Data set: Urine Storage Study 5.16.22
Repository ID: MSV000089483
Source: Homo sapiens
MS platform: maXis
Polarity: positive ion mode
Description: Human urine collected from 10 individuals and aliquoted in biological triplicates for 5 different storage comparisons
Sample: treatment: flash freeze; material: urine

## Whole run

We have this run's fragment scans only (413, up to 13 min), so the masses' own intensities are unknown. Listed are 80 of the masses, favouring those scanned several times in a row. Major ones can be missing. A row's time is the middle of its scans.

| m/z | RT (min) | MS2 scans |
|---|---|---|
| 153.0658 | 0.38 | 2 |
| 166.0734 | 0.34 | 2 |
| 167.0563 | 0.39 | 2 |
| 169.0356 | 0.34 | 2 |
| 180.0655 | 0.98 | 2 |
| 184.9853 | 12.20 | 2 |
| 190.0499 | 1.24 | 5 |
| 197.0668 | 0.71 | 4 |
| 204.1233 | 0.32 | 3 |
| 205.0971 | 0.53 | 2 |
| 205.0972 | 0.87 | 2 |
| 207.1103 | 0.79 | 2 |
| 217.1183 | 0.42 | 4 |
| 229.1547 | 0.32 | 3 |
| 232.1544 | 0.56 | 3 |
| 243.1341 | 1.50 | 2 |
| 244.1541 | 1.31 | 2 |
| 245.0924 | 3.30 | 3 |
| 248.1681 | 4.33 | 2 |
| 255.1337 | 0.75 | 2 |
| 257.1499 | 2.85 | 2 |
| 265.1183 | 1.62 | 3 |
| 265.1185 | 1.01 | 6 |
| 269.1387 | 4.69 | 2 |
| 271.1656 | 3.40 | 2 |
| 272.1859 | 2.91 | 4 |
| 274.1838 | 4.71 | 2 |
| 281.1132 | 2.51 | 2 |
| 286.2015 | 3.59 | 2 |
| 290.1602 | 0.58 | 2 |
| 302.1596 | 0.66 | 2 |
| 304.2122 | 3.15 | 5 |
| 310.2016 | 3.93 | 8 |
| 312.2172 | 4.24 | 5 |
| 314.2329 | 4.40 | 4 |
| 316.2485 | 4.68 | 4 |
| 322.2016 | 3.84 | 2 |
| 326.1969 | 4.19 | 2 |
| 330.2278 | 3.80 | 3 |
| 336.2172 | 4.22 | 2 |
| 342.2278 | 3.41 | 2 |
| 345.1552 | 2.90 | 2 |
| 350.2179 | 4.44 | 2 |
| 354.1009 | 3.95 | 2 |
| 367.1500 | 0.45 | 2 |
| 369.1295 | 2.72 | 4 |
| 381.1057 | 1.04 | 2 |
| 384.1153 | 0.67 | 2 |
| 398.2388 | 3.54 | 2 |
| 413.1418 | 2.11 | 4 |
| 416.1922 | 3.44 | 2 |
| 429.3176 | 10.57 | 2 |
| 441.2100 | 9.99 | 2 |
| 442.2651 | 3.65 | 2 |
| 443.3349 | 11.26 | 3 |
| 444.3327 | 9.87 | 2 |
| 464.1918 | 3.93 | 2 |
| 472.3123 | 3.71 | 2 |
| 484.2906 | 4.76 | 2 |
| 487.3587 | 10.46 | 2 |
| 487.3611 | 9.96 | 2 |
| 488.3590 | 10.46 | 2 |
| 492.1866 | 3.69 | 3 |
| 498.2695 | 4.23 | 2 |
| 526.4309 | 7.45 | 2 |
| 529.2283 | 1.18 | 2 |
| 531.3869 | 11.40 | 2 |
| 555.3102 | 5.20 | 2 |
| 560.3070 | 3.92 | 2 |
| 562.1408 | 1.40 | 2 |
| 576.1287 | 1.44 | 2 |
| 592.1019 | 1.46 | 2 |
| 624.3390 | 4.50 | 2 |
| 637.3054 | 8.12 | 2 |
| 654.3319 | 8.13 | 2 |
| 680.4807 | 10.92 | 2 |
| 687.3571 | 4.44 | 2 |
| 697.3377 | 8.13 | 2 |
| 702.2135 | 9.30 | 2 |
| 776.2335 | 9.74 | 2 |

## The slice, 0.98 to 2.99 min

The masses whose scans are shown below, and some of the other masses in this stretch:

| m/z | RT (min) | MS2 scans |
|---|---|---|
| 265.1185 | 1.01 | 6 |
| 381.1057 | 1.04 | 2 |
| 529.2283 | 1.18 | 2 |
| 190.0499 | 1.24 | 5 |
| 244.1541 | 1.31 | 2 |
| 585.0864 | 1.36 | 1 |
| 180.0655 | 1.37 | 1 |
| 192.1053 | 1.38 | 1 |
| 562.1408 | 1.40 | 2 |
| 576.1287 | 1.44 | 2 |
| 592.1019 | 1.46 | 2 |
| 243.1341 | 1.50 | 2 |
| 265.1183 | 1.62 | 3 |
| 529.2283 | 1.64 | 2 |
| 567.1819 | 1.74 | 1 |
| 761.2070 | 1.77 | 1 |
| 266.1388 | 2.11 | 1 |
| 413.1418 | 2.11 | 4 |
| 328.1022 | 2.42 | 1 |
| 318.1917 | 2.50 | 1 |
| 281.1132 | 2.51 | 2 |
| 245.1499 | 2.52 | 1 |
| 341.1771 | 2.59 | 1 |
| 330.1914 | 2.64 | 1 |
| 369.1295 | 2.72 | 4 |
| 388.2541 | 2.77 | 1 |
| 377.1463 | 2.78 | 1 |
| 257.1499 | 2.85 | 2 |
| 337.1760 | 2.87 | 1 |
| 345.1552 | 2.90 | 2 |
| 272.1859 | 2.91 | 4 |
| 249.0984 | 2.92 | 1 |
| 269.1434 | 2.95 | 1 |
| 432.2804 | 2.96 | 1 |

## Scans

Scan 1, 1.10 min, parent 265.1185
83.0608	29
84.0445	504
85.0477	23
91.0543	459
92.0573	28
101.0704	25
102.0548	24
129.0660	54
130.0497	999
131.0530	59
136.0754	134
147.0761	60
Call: C13H16N2O4, seen as [M+H]+. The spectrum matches Phenylacetylglutamine, NC(=O)CCC(NC(=O)Cc1ccccc1)C(=O)O (MSI level 2).
Peak formulas, by exact mass: 83.0608 C4H7N2+; 84.0445 C4H6NO+; 91.0543 C7H7+ benzyl/tropylium; 101.0704 C4H9N2O+; 102.0548 C4H8NO2+; 129.0660 C5H9N2O2+; 130.0497 C5H8NO3+; 136.0754 C8H10NO+; 147.0761 C5H11N2O3+

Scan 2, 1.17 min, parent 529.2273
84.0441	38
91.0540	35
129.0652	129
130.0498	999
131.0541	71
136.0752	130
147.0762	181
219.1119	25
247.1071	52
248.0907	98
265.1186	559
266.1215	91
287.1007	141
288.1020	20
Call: Ion formula C26H33N4O8+; adduct and structure open. (p = 1.00).
Peak formulas, by exact mass: 129.0652 C5H9N2O2+; 130.0498 C5H8NO3+; 136.0752 C8H10NO+; 147.0762 C5H11N2O3+; 247.1071 C13H15N2O3+; 265.1186 C13H17N2O4+; 287.1007 C12H17NO7+•

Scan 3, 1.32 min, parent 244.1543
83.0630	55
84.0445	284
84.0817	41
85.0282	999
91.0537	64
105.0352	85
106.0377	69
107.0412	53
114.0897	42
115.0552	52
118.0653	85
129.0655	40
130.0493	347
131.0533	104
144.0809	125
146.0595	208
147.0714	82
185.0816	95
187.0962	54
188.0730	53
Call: Ion formula C12H22NO4+; adduct and structure open. (p = 1.00).
Peak formulas, by exact mass: 84.0445 C4H6NO+; 84.0817 C5H10N+; 85.0282 C4H5O2+; 91.0537 C7H7+; 115.0552 C9H7+; 118.0653 C8H8N+; 130.0493 C5H8NO3+; 144.0809 C10H10N+; 146.0595 C9H8NO+; 185.0816 C9H13O4+; 187.0962 C9H15O4+

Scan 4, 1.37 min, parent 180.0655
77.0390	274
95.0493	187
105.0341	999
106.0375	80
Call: Ion formula C9H10NO3+; adduct and structure open. (p = 1.00).
Peak formulas, by exact mass: 77.0390 C6H5+; 95.0493 C6H7O+; 105.0341 C7H5O+

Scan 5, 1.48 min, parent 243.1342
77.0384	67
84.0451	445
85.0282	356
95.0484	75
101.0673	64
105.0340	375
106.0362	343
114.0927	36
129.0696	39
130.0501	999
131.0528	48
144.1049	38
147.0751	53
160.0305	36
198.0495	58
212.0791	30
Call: Ion C11H19N2O4+, likely [M+H]+ of C11H18N2O4; structure open. (p = 0.93). Likely class: Carboxylic acids and derivatives.
Peak formulas, by exact mass: 77.0384 C6H5+; 84.0451 C4H6NO+; 85.0282 C4H5O2+; 95.0484 C6H7O+; 105.0340 C7H5O+; 130.0501 C5H8NO3+
Structure candidates for C11H18N2O4 [M+H]+, most likely first: 5-amino-2-(hex-2-enoylamino)-5-oxopentanoic acid, CCCC=CC(=O)NC(CCC(N)=O)C(=O)O (in silico) 0.19; other 0.81

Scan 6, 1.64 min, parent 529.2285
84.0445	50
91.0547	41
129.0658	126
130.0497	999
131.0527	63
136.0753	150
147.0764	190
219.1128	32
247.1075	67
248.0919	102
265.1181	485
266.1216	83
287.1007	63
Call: Ion formula C26H33N4O8+; adduct and structure open. (p = 1.00).
Peak formulas, by exact mass: 84.0445 C4H6NO+; 91.0547 C7H7+; 129.0658 C5H9N2O2+; 130.0497 C5H8NO3+; 136.0753 C8H10NO+; 147.0764 C5H11N2O3+; 247.1075 C13H15N2O3+; 248.0919 C13H14NO4+; 265.1181 C13H17N2O4+

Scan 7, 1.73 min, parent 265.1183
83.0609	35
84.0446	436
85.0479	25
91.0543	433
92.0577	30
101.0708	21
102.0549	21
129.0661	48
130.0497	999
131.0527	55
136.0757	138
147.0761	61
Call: [M+H]+, C13H16N2O4, NC(=O)CCC(NC(=O)Cc1ccccc1)C(=O)O, Phenylacetylglutamine [level 2].
Peak formulas, by exact mass: 83.0609 C4H7N2+; 84.0446 C4H6NO+; 91.0543 C7H7+ benzyl/tropylium; 101.0708 C4H9N2O+; 102.0549 C4H8NO2+; 129.0661 C5H9N2O2+; 130.0497 C5H8NO3+; 136.0757 C8H10NO+; 147.0761 C5H11N2O3+

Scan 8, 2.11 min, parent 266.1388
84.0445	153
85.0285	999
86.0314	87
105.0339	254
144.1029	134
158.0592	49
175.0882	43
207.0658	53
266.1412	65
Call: Ion formula C14H20NO4+; adduct and structure open. (p = 1.00).
Peak formulas, by exact mass: 84.0445 C4H6NO+; 85.0285 C4H5O2+; 105.0339 C7H5O+; 207.0658 C11H11O4+; 266.1412 C14H20NO4+ precursor

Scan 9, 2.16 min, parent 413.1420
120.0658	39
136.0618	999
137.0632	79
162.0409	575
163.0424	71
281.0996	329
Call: Level 2: N6-Threonylcarbamoyladenosine | C15H20N6O8 | [M+H]+ | CC(O)C(NC(=O)Nc1ncnc2c1ncn2C1OC(CO)C(O)C1O)C(=O)O.
Peak formulas, by exact mass: 120.0658 C4H10NO3+; 136.0618 C5H6N5+ protonated adenine; 162.0409 C6H4N5O+; 281.0996 C10H13N6O4+

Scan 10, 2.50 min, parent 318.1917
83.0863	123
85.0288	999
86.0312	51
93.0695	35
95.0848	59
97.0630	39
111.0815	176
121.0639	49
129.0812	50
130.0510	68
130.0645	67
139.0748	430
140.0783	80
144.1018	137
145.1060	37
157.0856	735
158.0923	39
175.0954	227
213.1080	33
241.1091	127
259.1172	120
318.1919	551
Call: acylcarnitine; CAR 8:1;O2; C15H27NO6; [M+H]+.
Peak formulas, by exact mass: 83.0863 C6H11+; 85.0288 C4H5O2+; 95.0848 C7H11+; 121.0639 C8H9O+; 130.0645 C9H8N+; 139.0748 C8H11O2+; 144.1018 C7H14NO2+; 157.0856 C8H13O3+; 259.1172 C12H19O6+; 318.1919 C15H28NO6+ precursor

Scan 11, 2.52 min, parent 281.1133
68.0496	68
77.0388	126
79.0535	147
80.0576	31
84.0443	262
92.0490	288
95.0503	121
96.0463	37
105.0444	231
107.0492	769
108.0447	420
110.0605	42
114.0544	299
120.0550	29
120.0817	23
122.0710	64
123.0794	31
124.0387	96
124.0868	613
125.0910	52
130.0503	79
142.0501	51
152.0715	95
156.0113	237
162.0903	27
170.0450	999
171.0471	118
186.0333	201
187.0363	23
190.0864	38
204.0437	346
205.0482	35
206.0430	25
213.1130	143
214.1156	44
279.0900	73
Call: Ion C13H17N2O5+, likely [M+H]+ of C13H16N2O5; structure open. (p = 0.92).
Peak formulas, by exact mass: 68.0496 C4H6N+; 77.0388 C6H5+; 79.0535 C6H7+; 84.0443 C4H6NO+; 92.0490 C6H6N+; 105.0444 C6H5N2+; 107.0492 C7H7O+; 108.0447 C6H6NO+; 110.0605 C6H8NO+; 114.0544 C5H8NO2+; 124.0387 C6H6NO2+; 130.0503 C5H8NO3+; 142.0501 C6H8NO3+; 152.0715 C8H10NO2+; 170.0450 C7H8NO4+; 213.1130 C11H17O4+
Structure candidates for C13H16N2O5 [M+H]+, most likely first: 5-amino-5-oxo-2-[(2-phenoxyacetyl)amino]pentanoic acid, NC(=O)CCC(NC(=O)COc1ccccc1)C(=O)O (in silico) 0.22; other 0.78

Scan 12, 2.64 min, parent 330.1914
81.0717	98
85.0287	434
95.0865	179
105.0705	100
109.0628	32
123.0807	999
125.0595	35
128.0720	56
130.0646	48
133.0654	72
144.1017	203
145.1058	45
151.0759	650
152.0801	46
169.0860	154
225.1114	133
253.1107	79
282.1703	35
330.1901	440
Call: Lipid: CAR 9:2;O2 (C16H27NO6, [M+H]+).
Peak formulas, by exact mass: 85.0287 C4H5O2+; 95.0865 C7H11+; 105.0705 C8H9+; 123.0807 C8H11O+; 130.0646 C9H8N+; 133.0654 C9H9O+; 144.1017 C7H14NO2+; 151.0759 C9H11O2+; 169.0860 C9H13O3+; 225.1114 C12H17O4+; 330.1901 C16H28NO6+ precursor

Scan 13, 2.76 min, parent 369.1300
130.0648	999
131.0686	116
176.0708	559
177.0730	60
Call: Ion C16H21N2O8+, likely [M+NH4]+ of C16H17NO8; structure open. (p = 0.99).
Peak formulas, by exact mass: 130.0648 C9H8N+; 176.0708 C10H10NO2+
Structure candidates for C16H17NO8 [M+NH4]+, most likely first: O=C(O)Cc1cn(C2OC(C(=O)O)C(O)C(O)C2O)c2ccccc12 (in silico) 0.13; Indolylacetylglucuronide, O=C(Cc1c[nH]c2ccccc12)OC1OC(C(=O)O)C(O)C(O)C1O 0.05; other 0.82

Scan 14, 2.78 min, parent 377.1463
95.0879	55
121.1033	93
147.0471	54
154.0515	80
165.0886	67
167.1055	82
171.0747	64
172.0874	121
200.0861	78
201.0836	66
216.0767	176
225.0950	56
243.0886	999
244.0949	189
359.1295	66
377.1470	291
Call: C17H20N4O6, seen as [M+H]+; assigned to Riboflavin, Cc1cc2nc3c(=O)[nH]c(=O)nc-3n(CC(O)C(O)C(O)CO)c2cc1C. (p = 0.92).
Peak formulas, by exact mass: 172.0874 C10H10N3+; 216.0767 C11H10N3O2+; 243.0886 C14H13NO3+•; 377.1470 C17H21N4O6+ precursor
Structure candidates for C17H20N4O6 [M+H]+, most likely first: Riboflavin, Cc1cc2nc3c(=O)[nH]c(=O)nc-3n(CC(O)C(O)C(O)CO)c2cc1C 0.92; other 0.08

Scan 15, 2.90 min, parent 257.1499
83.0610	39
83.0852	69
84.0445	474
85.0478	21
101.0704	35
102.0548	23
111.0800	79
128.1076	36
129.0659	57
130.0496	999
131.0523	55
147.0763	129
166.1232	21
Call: Ion C12H21N2O4+, likely [M+H]+ of C12H20N2O4; structure open. (p = 0.73). Likely class: Carboxylic acids and derivatives.
Peak formulas, by exact mass: 83.0852 C6H11+; 84.0445 C4H6NO+; 111.0800 C7H11O+; 129.0659 C5H9N2O2+; 130.0496 C5H8NO3+; 147.0763 C5H11N2O3+
Structure candidates for C12H20N2O4 [M+H]+, most likely first: N(2)-[(2E)-3-methylhex-2-enoyl]-glutamine, CCCC(C)=CC(=O)NC(CCC(N)=O)C(=O)O 0.17; 5-amino-2-(hept-2-enoylamino)-5-oxopentanoic acid, CCCCC=CC(=O)NC(CCC(N)=O)C(=O)O (in silico) 0.06; other 0.77

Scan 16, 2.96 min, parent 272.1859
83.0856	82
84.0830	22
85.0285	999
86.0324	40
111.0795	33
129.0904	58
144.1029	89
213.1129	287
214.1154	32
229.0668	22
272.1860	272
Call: Lipid: CAR 7:1 (C14H25NO4, [M+H]+).
Peak formulas, by exact mass: 83.0856 C6H11+; 85.0285 C4H5O2+; 129.0904 C7H13O2+; 144.1029 C7H14NO2+; 213.1129 C11H17O4+; 272.1860 C14H26NO4+ precursor

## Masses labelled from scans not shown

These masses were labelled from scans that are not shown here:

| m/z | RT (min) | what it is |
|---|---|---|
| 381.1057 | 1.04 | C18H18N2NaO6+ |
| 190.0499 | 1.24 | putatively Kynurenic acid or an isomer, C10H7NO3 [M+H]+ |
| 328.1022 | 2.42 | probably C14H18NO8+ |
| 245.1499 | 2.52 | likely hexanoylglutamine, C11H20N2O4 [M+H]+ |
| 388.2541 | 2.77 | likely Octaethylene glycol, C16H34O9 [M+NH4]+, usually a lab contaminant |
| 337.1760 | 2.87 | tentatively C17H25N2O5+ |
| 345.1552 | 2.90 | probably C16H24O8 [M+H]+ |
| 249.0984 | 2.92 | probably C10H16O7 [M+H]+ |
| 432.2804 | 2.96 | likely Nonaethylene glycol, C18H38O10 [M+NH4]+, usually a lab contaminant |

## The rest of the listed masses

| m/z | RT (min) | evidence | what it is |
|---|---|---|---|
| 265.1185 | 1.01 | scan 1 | putatively Phenylacetylglutamine, C13H16N2O4 [M+H]+ |
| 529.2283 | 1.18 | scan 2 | C26H33N4O8+ |
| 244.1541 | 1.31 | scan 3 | C12H22NO4+ |
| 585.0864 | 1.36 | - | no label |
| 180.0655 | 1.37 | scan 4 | C9H10NO3+ |
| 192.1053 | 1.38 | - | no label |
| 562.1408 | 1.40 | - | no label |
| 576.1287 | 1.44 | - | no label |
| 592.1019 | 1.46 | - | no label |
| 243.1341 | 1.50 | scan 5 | probably C11H18N2O4 [M+H]+ |
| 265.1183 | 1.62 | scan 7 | putatively Phenylacetylglutamine, C13H16N2O4 [M+H]+ |
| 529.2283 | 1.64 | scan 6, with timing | probably [2M+H]+ of the molecule that gives 265.1183 (putatively Phenylacetylglutamine) |
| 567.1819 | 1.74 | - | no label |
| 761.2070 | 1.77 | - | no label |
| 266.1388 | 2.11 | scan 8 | C14H20NO4+ |
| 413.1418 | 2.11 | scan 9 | putatively N6-Threonylcarbamoyladenosine, C15H20N6O8 [M+H]+ |
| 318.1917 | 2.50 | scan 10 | CAR 8:1;O2, C15H27NO6 [M+H]+ |
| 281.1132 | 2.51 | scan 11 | probably C13H16N2O5 [M+H]+ |
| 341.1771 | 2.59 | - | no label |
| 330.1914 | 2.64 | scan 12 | CAR 9:2;O2, C16H27NO6 [M+H]+ |
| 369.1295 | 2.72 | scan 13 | probably C16H17NO8 [M+NH4]+ |
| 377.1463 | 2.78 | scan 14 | Riboflavin, C17H20N4O6 [M+H]+ |
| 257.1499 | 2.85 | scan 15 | probably C12H20N2O4 [M+H]+ |
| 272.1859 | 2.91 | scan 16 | CAR 7:1, C14H25NO4 [M+H]+ |
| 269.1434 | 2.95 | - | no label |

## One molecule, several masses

- At 1.62 min, 2 masses probably come from one molecule, putatively Phenylacetylglutamine (C13H16N2O4): 265.1183 [M+H]+ and 529.2283 [2M+H]+.